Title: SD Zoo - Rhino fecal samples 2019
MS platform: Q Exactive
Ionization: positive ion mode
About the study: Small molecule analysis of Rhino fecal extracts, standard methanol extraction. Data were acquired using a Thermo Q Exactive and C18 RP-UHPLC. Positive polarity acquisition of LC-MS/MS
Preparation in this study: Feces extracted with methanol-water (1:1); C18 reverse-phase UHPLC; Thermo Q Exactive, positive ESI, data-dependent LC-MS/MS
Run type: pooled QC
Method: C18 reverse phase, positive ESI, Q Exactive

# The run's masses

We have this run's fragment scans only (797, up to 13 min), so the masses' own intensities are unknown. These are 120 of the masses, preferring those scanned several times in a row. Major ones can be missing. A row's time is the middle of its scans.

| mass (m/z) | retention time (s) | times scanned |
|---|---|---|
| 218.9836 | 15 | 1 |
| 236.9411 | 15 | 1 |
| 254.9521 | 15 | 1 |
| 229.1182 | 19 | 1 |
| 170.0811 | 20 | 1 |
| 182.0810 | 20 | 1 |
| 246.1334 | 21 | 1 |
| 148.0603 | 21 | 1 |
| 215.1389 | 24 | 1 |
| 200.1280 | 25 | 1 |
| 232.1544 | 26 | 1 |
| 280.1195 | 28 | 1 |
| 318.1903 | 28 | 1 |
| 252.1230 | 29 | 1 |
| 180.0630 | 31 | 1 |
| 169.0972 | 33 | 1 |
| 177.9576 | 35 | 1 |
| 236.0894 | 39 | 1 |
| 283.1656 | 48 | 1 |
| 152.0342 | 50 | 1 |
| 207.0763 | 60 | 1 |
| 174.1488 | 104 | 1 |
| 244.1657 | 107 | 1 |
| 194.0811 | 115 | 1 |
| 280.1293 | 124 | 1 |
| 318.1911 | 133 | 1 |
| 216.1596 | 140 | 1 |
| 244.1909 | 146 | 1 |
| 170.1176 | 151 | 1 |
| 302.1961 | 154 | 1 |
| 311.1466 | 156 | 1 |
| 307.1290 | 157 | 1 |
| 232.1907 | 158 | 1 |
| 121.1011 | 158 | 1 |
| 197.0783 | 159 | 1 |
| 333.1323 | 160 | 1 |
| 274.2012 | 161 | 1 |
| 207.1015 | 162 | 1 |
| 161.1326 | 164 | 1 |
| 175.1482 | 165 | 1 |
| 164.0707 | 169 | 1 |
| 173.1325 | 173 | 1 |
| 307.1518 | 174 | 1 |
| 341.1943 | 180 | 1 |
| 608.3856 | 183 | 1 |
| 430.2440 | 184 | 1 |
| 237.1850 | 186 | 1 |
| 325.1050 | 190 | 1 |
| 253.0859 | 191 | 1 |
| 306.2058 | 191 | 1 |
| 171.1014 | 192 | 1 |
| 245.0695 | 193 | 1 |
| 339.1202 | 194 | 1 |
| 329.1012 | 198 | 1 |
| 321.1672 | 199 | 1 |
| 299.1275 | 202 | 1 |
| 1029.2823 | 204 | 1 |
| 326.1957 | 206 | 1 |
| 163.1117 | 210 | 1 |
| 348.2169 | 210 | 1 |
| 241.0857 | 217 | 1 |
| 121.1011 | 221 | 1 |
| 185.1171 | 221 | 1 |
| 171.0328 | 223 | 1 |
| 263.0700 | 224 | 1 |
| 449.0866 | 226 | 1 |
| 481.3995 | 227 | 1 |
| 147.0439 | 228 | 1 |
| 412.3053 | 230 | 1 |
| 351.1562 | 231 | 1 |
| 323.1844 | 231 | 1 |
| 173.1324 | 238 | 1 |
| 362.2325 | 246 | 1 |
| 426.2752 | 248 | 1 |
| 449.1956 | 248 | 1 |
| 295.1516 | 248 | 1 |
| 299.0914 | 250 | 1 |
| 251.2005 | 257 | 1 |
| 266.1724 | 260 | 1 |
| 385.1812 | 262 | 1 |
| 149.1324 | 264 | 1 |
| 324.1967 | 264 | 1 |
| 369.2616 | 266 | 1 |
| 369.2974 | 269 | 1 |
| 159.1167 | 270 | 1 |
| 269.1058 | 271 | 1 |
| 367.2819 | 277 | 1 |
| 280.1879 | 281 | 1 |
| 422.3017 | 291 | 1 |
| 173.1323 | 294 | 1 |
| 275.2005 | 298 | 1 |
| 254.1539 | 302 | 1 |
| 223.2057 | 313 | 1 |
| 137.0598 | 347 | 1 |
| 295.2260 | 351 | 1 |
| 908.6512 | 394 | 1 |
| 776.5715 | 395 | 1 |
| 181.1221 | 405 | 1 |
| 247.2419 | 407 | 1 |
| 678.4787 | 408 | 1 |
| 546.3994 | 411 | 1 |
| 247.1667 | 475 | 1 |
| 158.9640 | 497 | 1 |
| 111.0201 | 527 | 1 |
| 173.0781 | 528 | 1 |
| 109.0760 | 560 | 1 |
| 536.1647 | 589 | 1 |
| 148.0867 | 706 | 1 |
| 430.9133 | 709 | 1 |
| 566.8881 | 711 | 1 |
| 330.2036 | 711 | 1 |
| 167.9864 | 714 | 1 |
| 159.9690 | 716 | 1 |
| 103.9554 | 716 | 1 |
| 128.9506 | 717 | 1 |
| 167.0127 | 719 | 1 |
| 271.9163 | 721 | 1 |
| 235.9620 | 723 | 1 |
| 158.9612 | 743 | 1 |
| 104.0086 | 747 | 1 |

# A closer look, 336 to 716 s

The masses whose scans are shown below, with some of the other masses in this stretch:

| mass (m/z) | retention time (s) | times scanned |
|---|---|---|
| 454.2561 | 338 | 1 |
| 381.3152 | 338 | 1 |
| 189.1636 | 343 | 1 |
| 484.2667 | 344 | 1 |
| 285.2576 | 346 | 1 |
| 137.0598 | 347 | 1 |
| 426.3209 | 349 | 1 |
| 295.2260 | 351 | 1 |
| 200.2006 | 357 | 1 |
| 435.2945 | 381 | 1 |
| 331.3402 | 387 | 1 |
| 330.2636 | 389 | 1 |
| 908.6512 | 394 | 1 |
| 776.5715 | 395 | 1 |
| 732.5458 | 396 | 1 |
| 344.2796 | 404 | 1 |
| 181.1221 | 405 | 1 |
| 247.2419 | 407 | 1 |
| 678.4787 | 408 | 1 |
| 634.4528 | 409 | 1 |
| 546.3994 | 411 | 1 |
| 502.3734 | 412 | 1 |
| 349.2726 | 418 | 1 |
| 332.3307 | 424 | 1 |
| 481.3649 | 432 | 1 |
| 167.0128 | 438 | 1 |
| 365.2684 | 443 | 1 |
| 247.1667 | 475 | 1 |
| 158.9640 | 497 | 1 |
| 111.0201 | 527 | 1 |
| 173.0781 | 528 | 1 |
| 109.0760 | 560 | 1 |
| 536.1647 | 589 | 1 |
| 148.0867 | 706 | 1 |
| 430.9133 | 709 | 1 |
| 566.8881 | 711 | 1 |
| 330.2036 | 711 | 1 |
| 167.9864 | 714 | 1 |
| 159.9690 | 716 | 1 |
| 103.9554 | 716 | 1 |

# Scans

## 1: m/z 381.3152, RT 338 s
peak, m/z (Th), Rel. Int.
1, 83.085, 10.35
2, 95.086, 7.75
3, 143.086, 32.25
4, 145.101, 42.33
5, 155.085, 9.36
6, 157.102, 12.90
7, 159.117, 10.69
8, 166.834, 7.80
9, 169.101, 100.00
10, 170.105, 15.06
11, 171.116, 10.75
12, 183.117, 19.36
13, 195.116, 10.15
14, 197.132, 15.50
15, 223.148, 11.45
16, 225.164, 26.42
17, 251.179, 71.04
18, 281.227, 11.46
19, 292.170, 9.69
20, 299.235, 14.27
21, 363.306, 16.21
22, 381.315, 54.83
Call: Ion formula C27H41O+; adduct and structure open. Estimated probability 0.99.
Assigned peaks:
381.315 C27H41O+ (precursor)
363.306 C27H39+ (loss of H2O)
281.227 C21H29+
251.179 C19H23+
225.164 C17H21+
223.148 C17H19+
197.132 C15H17+
195.116 C15H15+
183.117 C14H15+
171.116 C13H15+
169.101 C13H13+
159.117 C12H15+
157.102 C12H13+
155.085 C12H11+
145.101 C11H13+
143.086 C11H11+
95.086 C7H11+
83.085 C6H11+

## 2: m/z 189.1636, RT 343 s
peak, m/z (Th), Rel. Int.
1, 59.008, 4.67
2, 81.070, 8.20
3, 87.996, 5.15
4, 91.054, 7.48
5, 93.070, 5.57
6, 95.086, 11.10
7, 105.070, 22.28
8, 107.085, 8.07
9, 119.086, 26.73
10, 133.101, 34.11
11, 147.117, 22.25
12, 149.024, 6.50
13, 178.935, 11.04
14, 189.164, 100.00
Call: Ion formula C14H21+; adduct and structure open. Estimated probability 1.00.
Assigned peaks:
189.164 C14H21+ (precursor)
147.117 C11H15+ (loss of C3H6)
133.101 C10H13+ (loss of C4H8)
119.086 C9H11+ (loss of C5H10)
107.085 C8H11+ (loss of C6H10)
105.070 C8H9+ (loss of C6H12)
95.086 C7H11+ (loss of C7H10)
93.070 C7H9+ (loss of C7H12)
91.054 C7H7+ (loss of C7H14)
81.070 C6H9+

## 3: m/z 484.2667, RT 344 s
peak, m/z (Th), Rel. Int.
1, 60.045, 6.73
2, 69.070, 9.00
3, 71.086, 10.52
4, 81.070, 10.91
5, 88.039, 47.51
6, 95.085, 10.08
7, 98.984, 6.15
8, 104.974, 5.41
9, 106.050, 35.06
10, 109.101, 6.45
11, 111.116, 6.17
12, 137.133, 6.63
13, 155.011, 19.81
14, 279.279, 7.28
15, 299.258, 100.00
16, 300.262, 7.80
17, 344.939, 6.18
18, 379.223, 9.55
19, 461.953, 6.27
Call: A weak lead: LPS 15:0, C21H42NO9P, [M+H]+. Estimated probability 0.58.
Assigned peaks:
379.223 C18H36O6P+
299.258 C18H35O3+
155.011 C3H8O5P+
137.133 C10H17+
111.116 C8H15+
109.101 C8H13+
106.050 C3H8NO3+
104.974 C2H2O3P+
98.984 H4O4P+
95.085 C7H11+
88.039 C3H6NO2+
81.070 C6H9+
71.086 C5H11+
69.070 C5H9+
60.045 C2H6NO+

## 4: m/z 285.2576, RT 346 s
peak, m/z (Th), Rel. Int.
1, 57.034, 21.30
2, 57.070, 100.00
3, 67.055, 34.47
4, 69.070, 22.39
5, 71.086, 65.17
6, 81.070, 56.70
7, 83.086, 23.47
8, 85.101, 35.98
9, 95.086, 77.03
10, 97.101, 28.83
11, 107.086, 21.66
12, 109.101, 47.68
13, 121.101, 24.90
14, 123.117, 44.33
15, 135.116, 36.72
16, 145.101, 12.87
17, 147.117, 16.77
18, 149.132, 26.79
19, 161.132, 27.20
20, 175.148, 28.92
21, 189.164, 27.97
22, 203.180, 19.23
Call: Tentative composition C21H33+. Estimated probability 0.82.
Ranked candidates:
pregnanediol, CC(O)C1CCC2C3CCC4CC(O)CCC4(C)C3CCC12C as [M+H-2H2O]+: 0.16
C=C1CCC2C3CC=C4CC(C)CCC4(C)C3CCC12C as [M+H]+: 0.06
5alpha-pregnene-3beta-ol, C=CC1CCC2C3CCC4CC(O)CCC4(C)C3CCC12C as [M+H-H2O]+: 0.05
not listed: 0.73
Assigned peaks:
203.180 C15H23+ (loss of C6H10)
189.164 C14H21+ (loss of C7H12)
175.148 C13H19+
161.132 C12H17+
149.132 C11H17+
147.117 C11H15+
145.101 C11H13+
135.116 C10H15+
123.117 C9H15+
121.101 C9H13+
109.101 C8H13+
107.086 C8H11+
97.101 C7H13+
95.086 C7H11+
85.101 C6H13+
83.086 C6H11+
81.070 C6H9+
71.086 C5H11+
69.070 C5H9+
67.055 C5H7+
57.070 C4H9+

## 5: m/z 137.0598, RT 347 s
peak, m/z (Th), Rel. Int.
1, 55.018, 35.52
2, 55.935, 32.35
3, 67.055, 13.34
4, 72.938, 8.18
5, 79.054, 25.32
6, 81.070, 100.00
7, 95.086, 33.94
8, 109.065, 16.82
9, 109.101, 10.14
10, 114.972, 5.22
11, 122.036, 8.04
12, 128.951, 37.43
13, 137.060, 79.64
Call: Ion formula C8H9O2+; adduct and structure open. Estimated probability 1.00.
Assigned peaks:
137.060 C8H9O2+ (precursor)
109.065 C7H9O+ (loss of CO)
81.070 C6H9+ (loss of C2O2)
79.054 C6H7+ (loss of C2H2O2)
67.055 C5H7+ (loss of C3H2O2)
55.018 C3H3O+ (loss of C5H6O)

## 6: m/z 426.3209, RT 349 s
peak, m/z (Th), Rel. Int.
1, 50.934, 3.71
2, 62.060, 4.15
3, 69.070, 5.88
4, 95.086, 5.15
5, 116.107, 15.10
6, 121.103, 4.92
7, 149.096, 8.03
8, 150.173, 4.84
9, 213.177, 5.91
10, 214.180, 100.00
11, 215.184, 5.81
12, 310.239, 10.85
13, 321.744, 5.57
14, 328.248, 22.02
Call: Ranked ion formulas (unconfirmed): C24H44NO5+, score 0.74. Assuming C24H44NO5+: assigned ions: 328.248 C18H34NO4+, 214.180 C12H24NO2+, 149.096 C10H13O+, 95.086 C7H11+, 69.070 C5H9+.

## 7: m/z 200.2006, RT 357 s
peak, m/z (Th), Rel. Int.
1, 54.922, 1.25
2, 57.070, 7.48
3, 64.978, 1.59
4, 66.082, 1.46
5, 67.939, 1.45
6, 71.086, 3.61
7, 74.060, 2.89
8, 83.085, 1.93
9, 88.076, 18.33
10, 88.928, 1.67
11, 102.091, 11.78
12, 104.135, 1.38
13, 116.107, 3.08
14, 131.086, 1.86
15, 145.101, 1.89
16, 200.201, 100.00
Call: Likely formula C12H25NO ([M+H]+, ion C12H26NO+). Estimated probability 0.96.
Ranked candidates for C12H25NO [M+H]+:
Dodecanamide, CCCCCCCCCCCC(N)=O: 0.38
N,N-Dimethyldecanamide, CCCCCCCCCC(=O)N(C)C: 0.06
not listed: 0.56
Assigned peaks:
200.201 C12H26NO+ (precursor)
116.107 C6H14NO+ (loss of C6H12)
102.091 C5H12NO+ (loss of C7H14)
88.076 C4H10NO+
83.085 C6H11+
74.060 C3H8NO+
71.086 C5H11+
57.070 C4H9+

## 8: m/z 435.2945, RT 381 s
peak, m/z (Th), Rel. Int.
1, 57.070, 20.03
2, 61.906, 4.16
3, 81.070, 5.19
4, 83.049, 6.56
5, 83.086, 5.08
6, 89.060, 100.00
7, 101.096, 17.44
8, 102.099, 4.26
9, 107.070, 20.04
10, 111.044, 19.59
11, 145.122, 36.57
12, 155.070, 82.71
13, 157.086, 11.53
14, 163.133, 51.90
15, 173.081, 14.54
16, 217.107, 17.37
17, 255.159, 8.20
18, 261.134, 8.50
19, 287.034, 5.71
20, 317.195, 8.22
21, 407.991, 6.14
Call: C22H42O8, seen as [M+H]+. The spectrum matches Bis[2-(2-butoxyethoxy)ethyl] hexandioate, C(C)CCOCCOCCOC(=O)CCCCC(=O)OCCOCCOCCCC (MSI level 2).
Assigned peaks:
261.134 C12H21O6+
217.107 C10H17O5+
173.081 C8H13O4+
163.133 C8H19O3+ (piece *OCCOCCOCCCC)
157.086 C8H13O3+
155.070 C8H11O3+
145.122 C8H17O2+ (piece *CCOCCOCCCC)
111.044 C6H7O2+
107.070 C4H11O3+
101.096 C6H13O+ (piece *CCOCCCC)
89.060 C4H9O2+
83.086 C6H11+
83.049 C5H7O+
57.070 C4H9+ (piece *CCCC)

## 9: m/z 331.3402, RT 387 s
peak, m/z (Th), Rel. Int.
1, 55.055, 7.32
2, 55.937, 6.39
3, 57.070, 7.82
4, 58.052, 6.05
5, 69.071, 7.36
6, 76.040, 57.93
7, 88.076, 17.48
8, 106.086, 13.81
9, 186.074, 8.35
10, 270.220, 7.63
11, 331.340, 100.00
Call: Tentative composition C20H44NO2+. The selected precursor is its M+1 isotope peak. Estimated probability 0.55.

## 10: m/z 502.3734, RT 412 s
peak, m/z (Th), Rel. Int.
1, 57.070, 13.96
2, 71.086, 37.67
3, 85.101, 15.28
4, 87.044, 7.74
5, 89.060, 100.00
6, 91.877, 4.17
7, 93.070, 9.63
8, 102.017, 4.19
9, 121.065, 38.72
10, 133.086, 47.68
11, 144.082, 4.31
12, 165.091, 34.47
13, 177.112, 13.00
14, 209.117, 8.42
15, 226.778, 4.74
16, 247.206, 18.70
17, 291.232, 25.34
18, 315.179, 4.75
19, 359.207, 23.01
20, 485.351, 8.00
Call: Likely formula C27H48O7 ([M+NH4]+, ion C27H52NO7+). Estimated probability 0.97.
Ranked candidates for C27H48O7 [M+NH4]+:
CCCCCCC(C)(C)c1ccc(OCCOCCOCCOCCOCCOCCO)cc1: 0.21
CCCCCCCCCc1ccc(OCCOCCOCCOCCOCCOCCO)cc1: 0.14
not listed: 0.65
Assigned peaks:
359.207 C18H31O7+
315.179 C16H27O6+
247.206 C17H27O+
209.117 C12H17O3+
165.091 C10H13O2+
121.065 C8H9O+
93.070 C7H9+
87.044 C4H7O2+
85.101 C6H13+
71.086 C5H11+
57.070 C4H9+

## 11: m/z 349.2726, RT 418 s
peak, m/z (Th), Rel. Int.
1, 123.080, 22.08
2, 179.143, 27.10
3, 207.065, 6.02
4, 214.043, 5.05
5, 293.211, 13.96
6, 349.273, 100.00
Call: Ion formula C22H37O3+; adduct and structure open. This scan alone may not settle the call. Estimated probability 0.93.
Ranked candidates for C22H36O3 [M+H]+:
12,15-Epoxy-13,14-dimethyleicosa-10,12,14-trienoic acid, CCCCCc1oc(C=CCCCCCCCCC(=O)O)c(C)c1C: 0.34
not listed: 0.66
Assigned peaks:
349.273 C22H37O3+ (precursor)
293.211 C18H29O3+ (loss of C4H8)
179.143 C12H19O+
123.080 C8H11O+

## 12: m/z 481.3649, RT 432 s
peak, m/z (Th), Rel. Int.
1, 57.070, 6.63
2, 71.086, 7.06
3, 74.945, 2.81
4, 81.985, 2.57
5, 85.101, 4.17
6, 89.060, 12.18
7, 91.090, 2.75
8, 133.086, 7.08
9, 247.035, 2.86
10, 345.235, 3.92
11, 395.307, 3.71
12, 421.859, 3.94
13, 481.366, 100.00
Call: Ranked ion formulas (unconfirmed): C25H54O6P+, score 0.52. Top candidate: [M+H]+ of C25H53O6P. Assuming C25H54O6P+: assigned ions: 85.101 C6H13+, 71.086 C5H11+, 57.070 C4H9+.

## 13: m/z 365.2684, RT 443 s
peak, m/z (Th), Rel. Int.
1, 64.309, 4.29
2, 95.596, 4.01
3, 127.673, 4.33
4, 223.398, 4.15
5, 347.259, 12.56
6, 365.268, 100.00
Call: Tentative composition C22H37O4+. This scan alone may not settle the call.

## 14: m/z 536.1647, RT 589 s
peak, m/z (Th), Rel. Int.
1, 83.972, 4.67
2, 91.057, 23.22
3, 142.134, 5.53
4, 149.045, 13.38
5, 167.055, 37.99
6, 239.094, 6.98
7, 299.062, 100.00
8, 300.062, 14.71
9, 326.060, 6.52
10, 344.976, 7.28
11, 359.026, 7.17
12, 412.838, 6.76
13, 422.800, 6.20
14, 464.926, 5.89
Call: Likely siloxane background ion. Estimated probability 0.95.

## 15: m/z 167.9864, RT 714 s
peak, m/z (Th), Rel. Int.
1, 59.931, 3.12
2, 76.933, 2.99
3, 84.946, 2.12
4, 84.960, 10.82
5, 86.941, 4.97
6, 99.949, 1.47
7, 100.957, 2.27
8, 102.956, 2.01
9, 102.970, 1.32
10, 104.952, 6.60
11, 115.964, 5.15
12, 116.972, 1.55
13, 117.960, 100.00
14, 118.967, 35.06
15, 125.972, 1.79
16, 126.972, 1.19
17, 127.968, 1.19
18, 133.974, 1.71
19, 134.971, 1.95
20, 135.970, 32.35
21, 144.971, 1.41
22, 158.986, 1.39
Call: Likely inorganic or metal-containing ion. Estimated probability 0.80.

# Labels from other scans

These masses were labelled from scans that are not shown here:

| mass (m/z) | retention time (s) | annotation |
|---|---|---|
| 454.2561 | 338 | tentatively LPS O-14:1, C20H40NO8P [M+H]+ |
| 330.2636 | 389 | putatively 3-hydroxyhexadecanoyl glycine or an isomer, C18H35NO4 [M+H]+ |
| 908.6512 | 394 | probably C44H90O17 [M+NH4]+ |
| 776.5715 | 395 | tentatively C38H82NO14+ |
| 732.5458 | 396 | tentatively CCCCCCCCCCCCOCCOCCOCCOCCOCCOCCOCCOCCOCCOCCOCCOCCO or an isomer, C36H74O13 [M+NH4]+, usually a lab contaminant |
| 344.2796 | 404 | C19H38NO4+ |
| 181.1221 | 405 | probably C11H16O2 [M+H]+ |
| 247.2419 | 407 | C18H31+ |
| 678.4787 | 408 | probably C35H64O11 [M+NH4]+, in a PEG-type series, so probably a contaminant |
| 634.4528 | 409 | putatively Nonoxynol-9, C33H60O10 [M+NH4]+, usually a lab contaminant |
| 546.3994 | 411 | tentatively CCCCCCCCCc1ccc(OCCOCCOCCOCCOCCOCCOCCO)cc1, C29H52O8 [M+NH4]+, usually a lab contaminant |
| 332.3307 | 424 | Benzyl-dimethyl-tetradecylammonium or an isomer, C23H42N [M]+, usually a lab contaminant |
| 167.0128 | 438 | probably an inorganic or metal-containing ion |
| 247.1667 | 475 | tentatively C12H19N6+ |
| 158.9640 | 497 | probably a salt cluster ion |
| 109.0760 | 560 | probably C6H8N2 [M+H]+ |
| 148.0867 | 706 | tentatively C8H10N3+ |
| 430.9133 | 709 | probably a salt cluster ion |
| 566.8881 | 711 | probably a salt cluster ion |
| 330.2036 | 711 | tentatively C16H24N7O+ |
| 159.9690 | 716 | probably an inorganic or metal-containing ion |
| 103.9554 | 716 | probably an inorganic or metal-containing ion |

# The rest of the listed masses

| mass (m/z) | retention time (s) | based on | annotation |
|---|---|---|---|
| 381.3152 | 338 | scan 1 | C27H41O+ |
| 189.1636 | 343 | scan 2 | C14H21+ |
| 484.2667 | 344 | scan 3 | tentatively LPS 15:0, C21H42NO9P [M+H]+ |
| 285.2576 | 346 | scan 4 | tentatively C21H33+ |
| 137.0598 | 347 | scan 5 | C8H9O2+ |
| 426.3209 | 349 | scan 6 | unassigned |
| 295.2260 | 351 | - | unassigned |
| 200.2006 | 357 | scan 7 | probably C12H25NO [M+H]+ |
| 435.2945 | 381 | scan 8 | putatively Bis[2-(2-butoxyethoxy)ethyl] hexandioate, C22H42O8 [M+H]+, usually a lab contaminant |
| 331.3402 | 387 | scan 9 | perhaps an isotope peak of C20H44NO2+ |
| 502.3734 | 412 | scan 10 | probably C27H48O7 [M+NH4]+, in a PEG-type series, so probably a contaminant |
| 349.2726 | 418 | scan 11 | probably C22H37O3+ |
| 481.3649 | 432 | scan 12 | unassigned |
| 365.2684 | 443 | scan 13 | tentatively C22H37O4+ |
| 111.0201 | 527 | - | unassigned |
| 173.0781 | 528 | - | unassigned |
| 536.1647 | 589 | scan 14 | probably a siloxane background ion |
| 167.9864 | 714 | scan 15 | probably an inorganic or metal-containing ion |